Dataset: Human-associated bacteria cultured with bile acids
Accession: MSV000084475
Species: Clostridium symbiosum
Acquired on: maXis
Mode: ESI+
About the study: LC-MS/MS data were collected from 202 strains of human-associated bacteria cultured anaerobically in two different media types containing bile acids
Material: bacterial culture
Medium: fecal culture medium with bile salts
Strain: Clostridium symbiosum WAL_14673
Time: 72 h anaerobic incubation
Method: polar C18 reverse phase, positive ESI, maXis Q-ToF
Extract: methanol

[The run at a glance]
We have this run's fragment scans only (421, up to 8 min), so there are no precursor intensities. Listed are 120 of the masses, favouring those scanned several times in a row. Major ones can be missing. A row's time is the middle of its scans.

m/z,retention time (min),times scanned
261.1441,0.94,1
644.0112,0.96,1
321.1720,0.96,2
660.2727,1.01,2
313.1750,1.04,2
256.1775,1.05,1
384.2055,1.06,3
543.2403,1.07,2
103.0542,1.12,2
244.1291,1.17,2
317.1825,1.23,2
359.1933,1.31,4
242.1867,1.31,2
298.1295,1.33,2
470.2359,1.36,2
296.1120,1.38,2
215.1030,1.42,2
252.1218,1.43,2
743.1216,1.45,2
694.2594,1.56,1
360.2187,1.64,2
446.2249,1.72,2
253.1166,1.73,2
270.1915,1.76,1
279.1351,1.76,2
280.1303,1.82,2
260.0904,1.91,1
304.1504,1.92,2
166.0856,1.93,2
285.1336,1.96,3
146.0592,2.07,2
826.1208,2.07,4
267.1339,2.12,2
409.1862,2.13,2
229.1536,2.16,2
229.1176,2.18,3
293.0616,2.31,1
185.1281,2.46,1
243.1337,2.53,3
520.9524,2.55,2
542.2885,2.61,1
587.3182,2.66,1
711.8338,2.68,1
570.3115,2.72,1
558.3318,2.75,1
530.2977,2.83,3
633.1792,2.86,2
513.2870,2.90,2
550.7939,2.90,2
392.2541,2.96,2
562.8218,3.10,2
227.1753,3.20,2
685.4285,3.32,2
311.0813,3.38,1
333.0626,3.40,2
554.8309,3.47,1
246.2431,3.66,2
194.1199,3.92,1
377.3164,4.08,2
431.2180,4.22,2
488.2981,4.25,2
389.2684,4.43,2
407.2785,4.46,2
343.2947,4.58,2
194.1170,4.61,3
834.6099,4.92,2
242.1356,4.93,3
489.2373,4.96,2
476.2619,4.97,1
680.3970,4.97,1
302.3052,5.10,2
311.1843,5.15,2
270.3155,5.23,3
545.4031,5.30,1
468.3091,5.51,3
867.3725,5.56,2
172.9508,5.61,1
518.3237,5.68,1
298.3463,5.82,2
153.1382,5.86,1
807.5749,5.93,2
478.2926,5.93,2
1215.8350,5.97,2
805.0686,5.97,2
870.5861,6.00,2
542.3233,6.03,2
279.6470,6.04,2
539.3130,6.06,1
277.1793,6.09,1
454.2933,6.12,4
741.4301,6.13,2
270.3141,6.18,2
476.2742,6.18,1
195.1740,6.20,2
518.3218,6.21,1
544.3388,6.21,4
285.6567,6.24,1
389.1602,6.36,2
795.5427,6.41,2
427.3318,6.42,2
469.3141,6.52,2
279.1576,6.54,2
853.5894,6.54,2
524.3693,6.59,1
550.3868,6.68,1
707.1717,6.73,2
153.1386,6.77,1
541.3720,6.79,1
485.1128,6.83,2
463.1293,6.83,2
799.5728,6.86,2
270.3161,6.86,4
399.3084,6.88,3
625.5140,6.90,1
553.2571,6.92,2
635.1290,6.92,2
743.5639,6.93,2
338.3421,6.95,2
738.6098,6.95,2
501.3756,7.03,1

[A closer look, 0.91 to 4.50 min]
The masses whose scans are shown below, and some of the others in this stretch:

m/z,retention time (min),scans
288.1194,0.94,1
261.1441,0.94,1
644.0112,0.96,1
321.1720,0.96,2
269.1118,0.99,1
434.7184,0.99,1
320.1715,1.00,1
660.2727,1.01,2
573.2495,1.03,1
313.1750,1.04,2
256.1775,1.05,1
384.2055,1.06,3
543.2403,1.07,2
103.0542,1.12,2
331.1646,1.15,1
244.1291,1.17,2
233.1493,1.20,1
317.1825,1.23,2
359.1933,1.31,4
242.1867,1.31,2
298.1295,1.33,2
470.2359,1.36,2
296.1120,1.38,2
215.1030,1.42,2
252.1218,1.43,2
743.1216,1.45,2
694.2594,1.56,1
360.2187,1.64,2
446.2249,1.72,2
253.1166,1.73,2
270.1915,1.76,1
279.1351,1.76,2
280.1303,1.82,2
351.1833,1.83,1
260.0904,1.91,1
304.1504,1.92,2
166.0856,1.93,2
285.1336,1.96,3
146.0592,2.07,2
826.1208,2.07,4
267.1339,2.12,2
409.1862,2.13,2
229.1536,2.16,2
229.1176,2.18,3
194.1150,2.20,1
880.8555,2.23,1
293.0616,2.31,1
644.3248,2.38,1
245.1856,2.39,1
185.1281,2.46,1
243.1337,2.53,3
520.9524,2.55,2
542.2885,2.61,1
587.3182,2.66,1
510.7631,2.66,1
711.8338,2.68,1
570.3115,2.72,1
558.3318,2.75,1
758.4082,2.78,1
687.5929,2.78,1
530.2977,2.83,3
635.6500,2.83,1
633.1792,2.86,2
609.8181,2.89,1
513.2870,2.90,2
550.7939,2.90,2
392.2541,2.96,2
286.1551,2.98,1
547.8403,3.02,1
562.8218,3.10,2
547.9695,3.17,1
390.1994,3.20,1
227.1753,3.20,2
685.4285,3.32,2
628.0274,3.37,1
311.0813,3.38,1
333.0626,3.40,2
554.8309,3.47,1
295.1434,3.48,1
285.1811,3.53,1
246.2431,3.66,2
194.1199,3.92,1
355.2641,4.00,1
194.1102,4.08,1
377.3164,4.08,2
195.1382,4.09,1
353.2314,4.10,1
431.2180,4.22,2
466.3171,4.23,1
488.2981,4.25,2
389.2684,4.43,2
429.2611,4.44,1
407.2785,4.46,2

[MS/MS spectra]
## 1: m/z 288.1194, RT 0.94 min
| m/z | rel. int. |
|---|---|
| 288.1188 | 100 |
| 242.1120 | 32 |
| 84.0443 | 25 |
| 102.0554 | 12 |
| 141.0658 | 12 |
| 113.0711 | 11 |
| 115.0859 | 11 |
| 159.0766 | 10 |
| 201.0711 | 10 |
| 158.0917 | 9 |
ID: Ion C11H18N3O6+, likely [M+H]+ of C11H17N3O6; structure open.
Annotated peaks: 84.0443: C4H6NO+; 102.0554: C4H8NO2+; 113.0711: C5H9N2O+; 115.0859: C5H11N2O+; 141.0658: C6H9N2O2+; 158.0917: C6H12N3O2+; 159.0766: C6H11N2O3+; 242.1120: C10H16N3O4+ loss of CH2O2; 288.1188: C11H18N3O6+ (precursor)
Ranked candidates for C11H17N3O6 [M+H]+: 2-[(2-oxopiperidin-3-yl)carbamoylamino]pentanedioic acid, O=C(O)CCC(NC(=O)NC1CCCNC1=O)C(=O)O (32%); none of these (68%)

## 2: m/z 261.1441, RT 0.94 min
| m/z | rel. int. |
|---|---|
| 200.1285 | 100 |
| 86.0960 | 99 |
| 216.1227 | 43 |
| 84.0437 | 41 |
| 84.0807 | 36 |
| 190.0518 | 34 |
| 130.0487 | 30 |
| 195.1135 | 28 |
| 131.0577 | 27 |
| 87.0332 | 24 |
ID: Ion C11H21N2O5+, likely [M+H]+ of C11H20N2O5; structure open. Class: Carboxylic acids and derivatives.
Annotated peaks: 84.0437: C4H6NO+; 84.0807: C5H10N+; 86.0960: C5H12N+; 195.1135: C10H15N2O2+; 200.1285: C10H18NO3+ loss of CH3NO2; 216.1227: C10H18NO4+ loss of CH3NO

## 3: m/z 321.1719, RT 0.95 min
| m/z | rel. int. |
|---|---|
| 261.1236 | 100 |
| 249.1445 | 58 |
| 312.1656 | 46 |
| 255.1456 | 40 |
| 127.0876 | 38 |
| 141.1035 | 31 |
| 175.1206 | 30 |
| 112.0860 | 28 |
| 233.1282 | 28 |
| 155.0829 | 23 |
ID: Low-mass fragments fit 112.0860 C5H10N3+.

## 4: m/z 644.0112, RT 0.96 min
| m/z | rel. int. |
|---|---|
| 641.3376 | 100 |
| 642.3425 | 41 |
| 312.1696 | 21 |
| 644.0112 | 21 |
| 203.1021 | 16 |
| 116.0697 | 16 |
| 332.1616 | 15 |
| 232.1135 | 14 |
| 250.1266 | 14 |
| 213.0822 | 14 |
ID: Low-mass fragments fit 116.0697 C5H10NO2+.

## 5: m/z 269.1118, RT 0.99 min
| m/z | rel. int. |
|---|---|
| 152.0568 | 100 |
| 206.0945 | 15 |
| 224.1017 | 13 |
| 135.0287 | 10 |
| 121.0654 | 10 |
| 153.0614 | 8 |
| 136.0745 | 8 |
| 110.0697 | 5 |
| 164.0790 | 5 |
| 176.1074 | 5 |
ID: Tentative composition C12H17N2O5+. A better scan would help confirm this.

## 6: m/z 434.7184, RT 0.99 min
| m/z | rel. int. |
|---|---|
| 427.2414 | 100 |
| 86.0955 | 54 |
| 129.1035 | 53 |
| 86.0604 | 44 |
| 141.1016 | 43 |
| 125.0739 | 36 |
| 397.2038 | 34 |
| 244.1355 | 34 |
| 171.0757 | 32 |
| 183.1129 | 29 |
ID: Low-mass fragments fit 171.0757 C7H11N2O3+, 86.0955 C5H12N+, 86.0604 C4H8NO+. Commonly read as 86.0955 (leucine or isoleucine immonium), though other structures fit.

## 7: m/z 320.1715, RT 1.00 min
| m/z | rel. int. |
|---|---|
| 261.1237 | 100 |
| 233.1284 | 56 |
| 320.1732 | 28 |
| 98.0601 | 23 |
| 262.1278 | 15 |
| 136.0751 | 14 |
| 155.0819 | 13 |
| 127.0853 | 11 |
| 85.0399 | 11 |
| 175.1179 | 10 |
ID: Tentatively N=C(N)NCCCC1NC(=O)C(Cc2ccc(O)cc2)NC1=O or a related isomer (C15H21N5O3, [M+H]+).
Annotated peaks: 85.0399: C3H5N2O+; 98.0601: C5H8NO+; 136.0751: C8H10NO+; 155.0819: C7H11N2O2+; 175.1179: C6H15N4O2+; 233.1284: C13H17N2O2+ loss of C2H5N3O; 261.1237: C14H17N2O3+ loss of CH5N3; 320.1732: C15H22N5O3+ (precursor)

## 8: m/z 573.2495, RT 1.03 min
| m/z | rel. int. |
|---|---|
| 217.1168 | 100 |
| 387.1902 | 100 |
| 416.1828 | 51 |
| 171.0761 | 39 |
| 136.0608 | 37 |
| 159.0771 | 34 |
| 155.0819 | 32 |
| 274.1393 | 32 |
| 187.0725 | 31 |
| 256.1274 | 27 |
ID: Ion C23H37N6O11+, likely [M+H]+ of C23H36N6O11; structure open. Class: Carboxylic acids and derivatives. A better scan would help confirm this.
Annotated peaks: 155.0819: C7H11N2O2+; 159.0771: C6H11N2O3+; 171.0761: C7H11N2O3+; 187.0725: C8H7N6+; 274.1393: C11H20N3O5+; 387.1902: C21H27N2O5+; 416.1828: C21H26N3O6+
Ranked candidates for C23H36N6O11 [M+H]+: CC(O)C(NC(=O)C1CCCN1C(=O)CNC(=O)C1CC(O)CN1C(=O)C(CCC(=O)O)NC(=O)CN)C(=O)O (in silico) (13%); none of these (87%)

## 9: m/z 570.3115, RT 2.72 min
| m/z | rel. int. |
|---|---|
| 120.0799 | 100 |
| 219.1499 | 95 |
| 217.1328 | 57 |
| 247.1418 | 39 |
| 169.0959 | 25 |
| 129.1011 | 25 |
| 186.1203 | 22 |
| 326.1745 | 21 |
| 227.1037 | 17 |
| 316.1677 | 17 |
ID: Low-mass fragments fit 120.0799 C8H10N+. Commonly read as 120.0799 (phenylalanine immonium), though other structures fit.

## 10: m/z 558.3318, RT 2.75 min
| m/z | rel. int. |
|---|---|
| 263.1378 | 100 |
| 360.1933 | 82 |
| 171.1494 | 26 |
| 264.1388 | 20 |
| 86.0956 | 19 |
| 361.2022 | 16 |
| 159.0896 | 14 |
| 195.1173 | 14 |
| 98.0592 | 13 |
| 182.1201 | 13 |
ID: Ion C29H44N5O6+, likely [M+H]+ of C29H43N5O6; structure open. A better scan would help confirm this.
Annotated peaks: 86.0956: C5H12N+; 98.0592: C5H8NO+; 171.1494: C9H19N2O+; 195.1173: C15H15+; 361.2022: C21H29O5+
Ranked candidates for C29H43N5O6 [M+H]+: CC(C)C(N)C(=O)NC(C(=O)N1CCCC1C(=O)N1CCCC1C(=O)NC(Cc1ccccc1)C(=O)O)C(C)C (36%); none of these (64%)

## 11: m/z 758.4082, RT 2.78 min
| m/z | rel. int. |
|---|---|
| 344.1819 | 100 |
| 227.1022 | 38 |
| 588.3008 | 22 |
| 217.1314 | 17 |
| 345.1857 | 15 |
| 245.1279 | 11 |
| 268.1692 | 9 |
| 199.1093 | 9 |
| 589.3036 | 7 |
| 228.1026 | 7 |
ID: Ion C37H56N7O10+, likely [M+H]+ of C37H55N7O10; structure open. Class: Carboxylic acids and derivatives.
Annotated peaks: 227.1022: C10H15N2O4+; 245.1279: C14H17N2O2+; 268.1692: C18H22NO+
Ranked candidates for C37H55N7O10 [M+H]+: CC(NC(=O)C(N)C(C)C)C(=O)N1CCCC1C(=O)NC(Cc1ccccc1)C(=O)N1CCCC1C(=O)NC(CCC(=O)O)C(=O)NC(C(=O)O)C(C)C (in silico) (22%); none of these (78%)

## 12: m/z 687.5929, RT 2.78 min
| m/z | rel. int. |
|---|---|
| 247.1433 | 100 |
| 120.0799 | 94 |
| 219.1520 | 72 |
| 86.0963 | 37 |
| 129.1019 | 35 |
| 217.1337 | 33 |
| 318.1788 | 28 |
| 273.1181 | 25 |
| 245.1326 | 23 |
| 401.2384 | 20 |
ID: Low-mass fragments fit 120.0799 C8H10N+, 86.0963 C5H12N+. Commonly read as 120.0799 (phenylalanine immonium), 86.0963 (leucine or isoleucine immonium), though other structures fit.

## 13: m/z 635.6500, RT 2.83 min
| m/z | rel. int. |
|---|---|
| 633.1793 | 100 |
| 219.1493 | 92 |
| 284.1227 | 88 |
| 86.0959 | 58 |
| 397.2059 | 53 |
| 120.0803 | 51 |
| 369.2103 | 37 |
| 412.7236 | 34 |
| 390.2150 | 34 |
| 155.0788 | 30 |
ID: Low-mass fragments fit 120.0803 C8H10N+, 86.0959 C5H12N+. Commonly read as 120.0803 (phenylalanine immonium), 86.0959 (leucine or isoleucine immonium), though other structures fit.

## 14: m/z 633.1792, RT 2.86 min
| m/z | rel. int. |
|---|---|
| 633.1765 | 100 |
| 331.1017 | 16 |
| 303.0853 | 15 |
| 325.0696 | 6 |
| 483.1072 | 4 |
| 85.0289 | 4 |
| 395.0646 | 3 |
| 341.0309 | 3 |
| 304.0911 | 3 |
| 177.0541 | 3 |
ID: Low-mass fragments fit 85.0289 C4H5O2+. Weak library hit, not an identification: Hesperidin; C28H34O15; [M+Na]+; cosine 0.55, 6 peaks.

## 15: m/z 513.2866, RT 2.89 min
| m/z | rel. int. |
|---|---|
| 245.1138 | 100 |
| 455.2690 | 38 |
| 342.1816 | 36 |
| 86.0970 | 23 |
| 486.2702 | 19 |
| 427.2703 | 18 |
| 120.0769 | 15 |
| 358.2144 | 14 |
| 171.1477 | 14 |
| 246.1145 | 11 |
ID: Low-mass fragments fit 86.0970 C5H12N+. Commonly read as 86.0970 (leucine or isoleucine immonium), though other structures fit.

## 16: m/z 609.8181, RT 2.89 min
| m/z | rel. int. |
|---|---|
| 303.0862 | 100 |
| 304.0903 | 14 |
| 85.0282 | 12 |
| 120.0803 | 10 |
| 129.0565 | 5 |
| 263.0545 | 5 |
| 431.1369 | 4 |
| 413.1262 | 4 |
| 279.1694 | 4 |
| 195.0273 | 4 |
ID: Low-mass fragments fit 120.0803 C8H10N+, 85.0282 C4H5O2+.

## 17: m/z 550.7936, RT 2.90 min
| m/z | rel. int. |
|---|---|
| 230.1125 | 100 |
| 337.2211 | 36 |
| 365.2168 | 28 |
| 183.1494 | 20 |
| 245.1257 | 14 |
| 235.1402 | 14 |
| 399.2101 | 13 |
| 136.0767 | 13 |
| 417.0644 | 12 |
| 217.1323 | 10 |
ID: Not annotated.

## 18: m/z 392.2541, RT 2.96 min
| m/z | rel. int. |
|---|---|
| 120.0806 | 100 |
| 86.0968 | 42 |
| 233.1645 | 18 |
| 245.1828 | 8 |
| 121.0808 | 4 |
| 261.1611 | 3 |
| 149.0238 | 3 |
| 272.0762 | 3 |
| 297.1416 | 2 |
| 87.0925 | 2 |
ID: Tentatively Phe-Ile-Leu, CCC(C)C(NC(=O)C(N)Cc1ccccc1)C(=O)NC(CC(C)C)C(=O)O or a related isomer (C21H33N3O4, [M+H]+). Class: Polypeptides.
Annotated peaks: 86.0968: C5H12N+; 120.0806: C8H10N+; 233.1645: C14H21N2O+

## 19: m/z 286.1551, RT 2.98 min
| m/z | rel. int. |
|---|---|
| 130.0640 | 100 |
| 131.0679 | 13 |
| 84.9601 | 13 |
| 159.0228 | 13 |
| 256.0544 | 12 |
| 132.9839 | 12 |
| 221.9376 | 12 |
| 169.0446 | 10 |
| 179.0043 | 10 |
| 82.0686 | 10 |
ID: The ion is C16H20N3O2+. A better scan would help confirm this.

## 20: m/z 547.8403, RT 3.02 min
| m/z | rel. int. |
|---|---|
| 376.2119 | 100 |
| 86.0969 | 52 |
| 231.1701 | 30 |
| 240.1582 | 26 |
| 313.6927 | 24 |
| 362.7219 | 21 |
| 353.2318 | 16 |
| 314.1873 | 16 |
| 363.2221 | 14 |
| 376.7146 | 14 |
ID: Low-mass fragments fit 86.0969 C5H12N+. Commonly read as 86.0969 (leucine or isoleucine immonium), though other structures fit.

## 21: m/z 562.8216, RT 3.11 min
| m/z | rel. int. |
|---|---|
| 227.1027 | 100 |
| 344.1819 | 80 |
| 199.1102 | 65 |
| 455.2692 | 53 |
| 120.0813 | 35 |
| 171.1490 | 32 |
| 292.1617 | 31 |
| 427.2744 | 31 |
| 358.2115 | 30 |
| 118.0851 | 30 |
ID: Low-mass fragments fit 120.0813 C8H10N+. Commonly read as 120.0813 (phenylalanine immonium), though other structures fit.

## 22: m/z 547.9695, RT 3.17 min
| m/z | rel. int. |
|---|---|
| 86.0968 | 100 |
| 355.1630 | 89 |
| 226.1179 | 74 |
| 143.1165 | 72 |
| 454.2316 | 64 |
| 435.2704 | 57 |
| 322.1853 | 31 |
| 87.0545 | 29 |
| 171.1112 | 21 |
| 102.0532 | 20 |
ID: Low-mass fragments fit 87.0545 C3H7N2O+, 86.0968 C5H12N+. Commonly read as 86.0968 (leucine or isoleucine immonium), though other structures fit.

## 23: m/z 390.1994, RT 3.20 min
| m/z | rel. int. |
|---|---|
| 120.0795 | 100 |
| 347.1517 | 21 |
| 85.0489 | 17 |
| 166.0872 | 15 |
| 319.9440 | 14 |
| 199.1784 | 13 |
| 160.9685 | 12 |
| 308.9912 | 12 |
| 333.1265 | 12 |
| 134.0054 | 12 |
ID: Low-mass fragments fit 166.0872 C9H12NO2+.

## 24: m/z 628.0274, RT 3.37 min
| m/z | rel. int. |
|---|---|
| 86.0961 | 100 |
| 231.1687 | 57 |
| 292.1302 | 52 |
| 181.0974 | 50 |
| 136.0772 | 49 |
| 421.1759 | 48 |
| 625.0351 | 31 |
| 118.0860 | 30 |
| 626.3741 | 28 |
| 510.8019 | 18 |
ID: Low-mass fragments fit 118.0860 C5H12NO2+, 86.0961 C5H12N+. Commonly read as 86.0961 (leucine or isoleucine immonium), though other structures fit.

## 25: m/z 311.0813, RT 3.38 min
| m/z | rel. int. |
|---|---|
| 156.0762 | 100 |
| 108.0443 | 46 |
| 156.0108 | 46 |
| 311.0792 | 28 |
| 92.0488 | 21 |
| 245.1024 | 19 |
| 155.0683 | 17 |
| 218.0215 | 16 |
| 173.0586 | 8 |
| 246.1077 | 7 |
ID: Neutral formula C12H14N4O4S ([M+H]+); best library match Sulfadimethoxine, SMILES COc1cc(NS(=O)(=O)c2ccc(N)cc2)nc(OC)n1. The spectrum does not separate it from Sulfadoxine (COc1ncnc(NS(=O)(=O)c2ccc(N)cc2)c1OC). Class: Benzenoids > Benzene and substituted derivatives.
Annotated peaks: 92.0488: C6H6N+; 108.0443: C6H6NO+; 155.0683: C6H9N3O2+•; 156.0108: C6H6NO2S+; 156.0762: C6H10N3O2+; 245.1024: C12H13N4O2+ loss of H2O2S; 311.0792: C12H15N4O4S+ (precursor)

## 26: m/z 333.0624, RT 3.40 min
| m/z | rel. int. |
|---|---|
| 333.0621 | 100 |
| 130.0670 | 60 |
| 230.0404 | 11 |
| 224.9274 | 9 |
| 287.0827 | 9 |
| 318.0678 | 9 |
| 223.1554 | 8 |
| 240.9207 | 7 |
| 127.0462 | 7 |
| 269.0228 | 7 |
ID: Comes out with scan 25, and the two masses fit one molecule, C12H14N4O4S, as [M+H]+ there and [M+Na]+ here. That would make the ion C12H14N4NaO4S+.

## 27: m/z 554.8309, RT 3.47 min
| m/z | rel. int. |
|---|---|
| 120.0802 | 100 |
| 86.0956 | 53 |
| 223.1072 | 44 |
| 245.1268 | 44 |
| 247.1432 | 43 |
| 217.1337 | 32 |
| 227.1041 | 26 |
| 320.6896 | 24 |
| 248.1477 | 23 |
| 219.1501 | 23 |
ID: Low-mass fragments fit 120.0802 C8H10N+, 86.0956 C5H12N+. Commonly read as 120.0802 (phenylalanine immonium), 86.0956 (leucine or isoleucine immonium), though other structures fit.

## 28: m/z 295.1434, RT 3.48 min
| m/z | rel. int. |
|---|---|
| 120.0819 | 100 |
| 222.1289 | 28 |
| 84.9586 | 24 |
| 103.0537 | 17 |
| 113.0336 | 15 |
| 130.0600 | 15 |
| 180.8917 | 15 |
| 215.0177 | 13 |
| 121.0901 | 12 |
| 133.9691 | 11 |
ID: Tentative composition C18H19N2O2+. A better scan would help confirm this.

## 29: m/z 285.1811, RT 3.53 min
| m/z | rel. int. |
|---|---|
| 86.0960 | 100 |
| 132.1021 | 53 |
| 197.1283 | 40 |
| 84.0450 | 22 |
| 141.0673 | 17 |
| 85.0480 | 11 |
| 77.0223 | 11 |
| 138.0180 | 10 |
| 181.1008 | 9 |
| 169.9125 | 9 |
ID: Tentative composition C14H25N2O4+. Class: Carboxylic acids and derivatives.
Annotated peaks: 77.0223: C2H5O3+; 84.0450: C4H6NO+; 86.0960: C5H12N+; 132.1021: C6H14NO2+; 138.0180: C6H4NO3+; 197.1283: C10H17N2O2+ loss of C4H8O2

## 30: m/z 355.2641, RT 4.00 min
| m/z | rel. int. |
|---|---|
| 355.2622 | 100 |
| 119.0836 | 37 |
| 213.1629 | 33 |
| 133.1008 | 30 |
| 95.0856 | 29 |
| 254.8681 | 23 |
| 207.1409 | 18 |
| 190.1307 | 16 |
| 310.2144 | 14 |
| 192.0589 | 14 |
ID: Tentative composition C24H35O2+. Much of the strong signal is not assigned to this ion.

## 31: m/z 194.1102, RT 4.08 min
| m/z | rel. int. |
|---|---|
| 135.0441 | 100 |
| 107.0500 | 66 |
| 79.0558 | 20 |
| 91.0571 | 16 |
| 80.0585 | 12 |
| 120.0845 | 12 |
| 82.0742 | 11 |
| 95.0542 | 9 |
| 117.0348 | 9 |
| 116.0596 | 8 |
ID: Unknown.

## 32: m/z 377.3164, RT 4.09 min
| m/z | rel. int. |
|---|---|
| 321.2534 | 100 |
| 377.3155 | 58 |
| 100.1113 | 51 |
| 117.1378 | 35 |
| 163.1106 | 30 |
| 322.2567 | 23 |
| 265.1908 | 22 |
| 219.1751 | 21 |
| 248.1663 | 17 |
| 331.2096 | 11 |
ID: The ion is C23H41N2O2+. A better scan would help confirm this.
Annotated peaks: 100.1113: C6H14N+; 117.1378: C6H17N2+; 219.1751: C15H23O+; 265.1908: C15H25N2O2+; 321.2534: C19H33N2O2+ loss of C4H8; 377.3155: C23H41N2O2+ (precursor)
Ranked candidates for C23H40N2O2 [M+H]+: CC(C)(C)c1cc(CCC(=O)NCCCCCCN)cc(C(C)(C)C)c1O (17%); CCCCCC(N)NC(=O)CCc1cc(C(C)(C)C)c(O)c(C(C)(C)C)c1 (3%); none of these (80%)

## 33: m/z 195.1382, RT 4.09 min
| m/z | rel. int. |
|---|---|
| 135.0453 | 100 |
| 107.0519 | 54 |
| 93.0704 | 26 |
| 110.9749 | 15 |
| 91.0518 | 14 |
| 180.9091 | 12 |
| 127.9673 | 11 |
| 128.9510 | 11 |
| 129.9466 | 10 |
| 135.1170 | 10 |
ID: The ion is C12H19O2+. Much of the strong signal is not assigned to this ion.

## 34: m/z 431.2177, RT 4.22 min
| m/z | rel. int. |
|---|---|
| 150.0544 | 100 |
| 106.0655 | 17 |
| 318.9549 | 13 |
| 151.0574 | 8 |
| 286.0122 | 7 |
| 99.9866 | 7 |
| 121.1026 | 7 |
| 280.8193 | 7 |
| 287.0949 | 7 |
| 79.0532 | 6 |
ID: Tentative composition C23H31N2O6+.
Annotated peaks: 79.0532: C6H7+; 106.0655: C7H8N+; 150.0544: C8H8NO2+

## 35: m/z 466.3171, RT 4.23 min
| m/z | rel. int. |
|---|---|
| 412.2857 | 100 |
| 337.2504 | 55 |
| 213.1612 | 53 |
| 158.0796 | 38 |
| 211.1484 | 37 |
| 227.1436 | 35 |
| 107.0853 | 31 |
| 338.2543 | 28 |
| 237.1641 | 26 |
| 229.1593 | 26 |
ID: The ion is C26H44NO6+.

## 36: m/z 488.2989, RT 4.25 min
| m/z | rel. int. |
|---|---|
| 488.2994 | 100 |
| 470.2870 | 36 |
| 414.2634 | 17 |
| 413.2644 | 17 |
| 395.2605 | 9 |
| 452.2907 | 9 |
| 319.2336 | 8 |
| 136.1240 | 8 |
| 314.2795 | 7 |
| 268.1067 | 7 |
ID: Tentatively glycocholic acid, CC(CCC(=O)NCC(=O)O)C1CCC2C3C(O)CC4CC(O)CCC4(C)C3CC(O)C12C or a related isomer (C26H43NO6, [M+Na]+).

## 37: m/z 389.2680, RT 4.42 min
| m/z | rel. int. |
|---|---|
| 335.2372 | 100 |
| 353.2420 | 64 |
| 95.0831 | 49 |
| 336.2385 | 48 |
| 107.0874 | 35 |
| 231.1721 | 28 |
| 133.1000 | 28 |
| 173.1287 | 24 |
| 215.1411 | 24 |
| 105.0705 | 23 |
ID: Ion C24H37O4+, likely [M+H]+ of C24H36O4; structure open.

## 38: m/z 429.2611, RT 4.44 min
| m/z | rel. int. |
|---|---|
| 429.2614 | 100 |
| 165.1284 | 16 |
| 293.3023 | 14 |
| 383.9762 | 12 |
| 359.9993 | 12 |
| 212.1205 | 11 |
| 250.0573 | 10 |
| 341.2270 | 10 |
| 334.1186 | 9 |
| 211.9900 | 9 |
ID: Tentative composition C24H38NaO5+. A better scan would help confirm this.

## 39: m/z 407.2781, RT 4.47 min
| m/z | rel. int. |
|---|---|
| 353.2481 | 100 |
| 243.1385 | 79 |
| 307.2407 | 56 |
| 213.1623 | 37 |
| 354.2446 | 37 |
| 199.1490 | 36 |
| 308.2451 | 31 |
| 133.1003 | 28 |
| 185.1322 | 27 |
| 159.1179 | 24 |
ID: Tentatively 3-alpha-7-beta-12-keto, CC(CCC(=O)O)C1CCC2C3C(O)CC4CC(O)CCC4(C)C3CC(=O)C12C (C24H38O5, [M+H]+).

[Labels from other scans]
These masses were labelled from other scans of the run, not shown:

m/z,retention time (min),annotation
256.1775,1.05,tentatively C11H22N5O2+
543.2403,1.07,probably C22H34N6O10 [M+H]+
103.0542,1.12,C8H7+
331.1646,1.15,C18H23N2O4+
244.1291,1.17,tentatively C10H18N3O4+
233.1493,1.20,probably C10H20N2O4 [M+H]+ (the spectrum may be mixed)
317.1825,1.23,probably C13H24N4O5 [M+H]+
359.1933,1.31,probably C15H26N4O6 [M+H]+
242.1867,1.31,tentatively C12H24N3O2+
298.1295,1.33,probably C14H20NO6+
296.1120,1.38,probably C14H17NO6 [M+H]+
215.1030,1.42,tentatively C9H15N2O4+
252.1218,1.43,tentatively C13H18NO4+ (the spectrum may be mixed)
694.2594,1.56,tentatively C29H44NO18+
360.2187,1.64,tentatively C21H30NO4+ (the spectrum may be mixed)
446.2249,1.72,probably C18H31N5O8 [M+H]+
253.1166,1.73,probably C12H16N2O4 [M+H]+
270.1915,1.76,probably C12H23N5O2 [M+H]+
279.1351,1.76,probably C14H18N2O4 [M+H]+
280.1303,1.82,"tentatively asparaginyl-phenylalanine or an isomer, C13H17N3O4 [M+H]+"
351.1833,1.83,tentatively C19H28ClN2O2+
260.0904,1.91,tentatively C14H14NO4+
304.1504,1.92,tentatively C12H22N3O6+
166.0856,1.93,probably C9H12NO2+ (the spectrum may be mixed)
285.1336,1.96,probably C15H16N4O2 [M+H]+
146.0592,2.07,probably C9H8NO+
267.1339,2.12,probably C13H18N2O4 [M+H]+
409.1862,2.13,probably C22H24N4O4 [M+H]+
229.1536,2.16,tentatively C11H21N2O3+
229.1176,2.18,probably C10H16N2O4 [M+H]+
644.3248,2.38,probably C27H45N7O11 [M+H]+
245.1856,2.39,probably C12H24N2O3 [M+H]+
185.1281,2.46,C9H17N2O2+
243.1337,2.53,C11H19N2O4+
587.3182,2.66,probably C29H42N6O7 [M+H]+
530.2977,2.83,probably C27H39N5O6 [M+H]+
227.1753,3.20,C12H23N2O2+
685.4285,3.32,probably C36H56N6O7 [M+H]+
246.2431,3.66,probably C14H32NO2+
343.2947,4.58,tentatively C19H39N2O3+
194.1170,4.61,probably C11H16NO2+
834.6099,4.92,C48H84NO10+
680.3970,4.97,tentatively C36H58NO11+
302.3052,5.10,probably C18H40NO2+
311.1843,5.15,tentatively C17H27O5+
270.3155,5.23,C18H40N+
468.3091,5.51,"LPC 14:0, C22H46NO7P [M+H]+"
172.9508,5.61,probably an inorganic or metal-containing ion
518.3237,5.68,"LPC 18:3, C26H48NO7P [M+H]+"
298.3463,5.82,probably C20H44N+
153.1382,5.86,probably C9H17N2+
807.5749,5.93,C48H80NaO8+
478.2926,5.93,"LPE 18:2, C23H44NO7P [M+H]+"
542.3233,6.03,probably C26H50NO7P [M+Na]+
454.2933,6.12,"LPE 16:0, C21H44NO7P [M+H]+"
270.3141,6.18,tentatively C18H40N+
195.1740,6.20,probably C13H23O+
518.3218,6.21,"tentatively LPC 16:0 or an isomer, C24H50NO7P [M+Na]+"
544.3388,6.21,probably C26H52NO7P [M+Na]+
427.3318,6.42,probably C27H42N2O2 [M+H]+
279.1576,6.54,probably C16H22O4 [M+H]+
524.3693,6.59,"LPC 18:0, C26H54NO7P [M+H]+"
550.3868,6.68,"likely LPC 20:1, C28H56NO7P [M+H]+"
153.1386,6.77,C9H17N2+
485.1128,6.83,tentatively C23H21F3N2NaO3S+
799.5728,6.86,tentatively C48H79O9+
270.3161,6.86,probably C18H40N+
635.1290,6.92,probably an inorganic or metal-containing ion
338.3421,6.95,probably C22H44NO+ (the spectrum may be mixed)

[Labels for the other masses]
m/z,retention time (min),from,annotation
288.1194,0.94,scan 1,probably C11H17N3O6 [M+H]+
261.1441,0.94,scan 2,probably C11H20N2O5 [M+H]+
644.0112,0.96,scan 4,unknown
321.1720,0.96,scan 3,unknown
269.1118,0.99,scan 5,tentatively C12H17N2O5+
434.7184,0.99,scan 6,unknown
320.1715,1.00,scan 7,"tentatively N=C(N)NCCCC1NC(=O)C(Cc2ccc(O)cc2)NC1=O or an isomer, C15H21N5O3 [M+H]+"
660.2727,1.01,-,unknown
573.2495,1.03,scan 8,probably C23H36N6O11 [M+H]+
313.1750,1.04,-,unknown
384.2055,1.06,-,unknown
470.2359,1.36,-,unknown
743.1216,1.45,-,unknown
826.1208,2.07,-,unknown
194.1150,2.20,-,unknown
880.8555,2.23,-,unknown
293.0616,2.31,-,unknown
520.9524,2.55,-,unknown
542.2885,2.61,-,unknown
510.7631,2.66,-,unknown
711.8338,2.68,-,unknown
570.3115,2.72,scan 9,unknown
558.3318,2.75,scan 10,probably C29H43N5O6 [M+H]+
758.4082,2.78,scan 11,probably C37H55N7O10 [M+H]+
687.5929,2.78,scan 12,unknown
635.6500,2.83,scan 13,unknown
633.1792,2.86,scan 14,unknown
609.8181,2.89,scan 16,unknown
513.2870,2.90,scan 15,unknown
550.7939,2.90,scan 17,unknown
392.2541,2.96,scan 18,"tentatively Phe-Ile-Leu or an isomer, C21H33N3O4 [M+H]+"
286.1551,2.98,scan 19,probably C16H20N3O2+
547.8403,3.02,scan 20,unknown
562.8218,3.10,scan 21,unknown
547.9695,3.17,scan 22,unknown
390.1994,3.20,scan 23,unknown
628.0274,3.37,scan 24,unknown
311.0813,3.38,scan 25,"putatively Sulfadimethoxine or an isomer, C12H14N4O4S [M+H]+, often an added standard"
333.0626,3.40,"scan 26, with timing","probably [M+Na]+ of the molecule that gives 311.0813 (putatively Sulfadimethoxine or an isomer), often an added standard"
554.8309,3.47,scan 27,unknown
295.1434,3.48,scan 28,tentatively C18H19N2O2+
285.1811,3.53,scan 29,tentatively C14H25N2O4+
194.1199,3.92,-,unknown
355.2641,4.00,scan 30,tentatively C24H35O2+ (the spectrum may be mixed)
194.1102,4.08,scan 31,unknown
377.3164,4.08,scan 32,probably C23H41N2O2+
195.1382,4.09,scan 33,probably C12H19O2+ (the spectrum may be mixed)
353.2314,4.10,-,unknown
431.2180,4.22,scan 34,tentatively C23H31N2O6+
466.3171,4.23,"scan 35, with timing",probably [M+H]+ of the molecule that gives 488.2981 (tentatively glycocholic acid or an isomer)
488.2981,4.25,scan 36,"tentatively glycocholic acid or an isomer, C26H43NO6 [M+Na]+"
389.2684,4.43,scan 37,probably C24H36O4 [M+H]+
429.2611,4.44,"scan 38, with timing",probably [M+Na]+ of the molecule that gives 407.2785 (tentatively 3-alpha-7-beta-12-keto)
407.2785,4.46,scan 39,"tentatively 3-alpha-7-beta-12-keto, C24H38O5 [M+H]+"
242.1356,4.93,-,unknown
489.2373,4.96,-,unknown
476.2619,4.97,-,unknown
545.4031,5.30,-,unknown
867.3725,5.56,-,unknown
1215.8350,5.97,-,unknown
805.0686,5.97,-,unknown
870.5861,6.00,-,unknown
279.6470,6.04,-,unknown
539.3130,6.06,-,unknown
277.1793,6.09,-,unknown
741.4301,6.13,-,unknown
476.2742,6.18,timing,probably [M+Na]+ of the molecule that gives 454.2933 (LPE 16:0)
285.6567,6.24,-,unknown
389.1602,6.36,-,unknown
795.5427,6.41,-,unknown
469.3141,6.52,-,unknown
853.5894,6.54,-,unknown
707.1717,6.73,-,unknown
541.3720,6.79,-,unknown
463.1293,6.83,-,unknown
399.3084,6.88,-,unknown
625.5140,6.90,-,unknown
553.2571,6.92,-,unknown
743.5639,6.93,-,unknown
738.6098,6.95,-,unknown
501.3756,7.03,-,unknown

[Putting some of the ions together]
- At 3.38 min, 2 masses probably come from one molecule, putatively Sulfadimethoxine or an isomer (C12H14N4O4S), often an added standard: 311.0813 [M+H]+ and 333.0626 [M+Na]+.
- At 4.25 min, 2 masses probably come from one molecule, tentatively glycocholic acid or an isomer (C26H43NO6): 488.2981 [M+Na]+ and 466.3171 [M+H]+.
- At 4.46 min, 2 masses probably come from one molecule, tentatively 3-alpha-7-beta-12-keto (C24H38O5): 407.2785 [M+H]+ and 429.2611 [M+Na]+.
- At 6.12 min, 2 masses probably come from one molecule, LPE 16:0 (C21H44NO7P): 454.2933 [M+H]+ and 476.2742 [M+Na]+.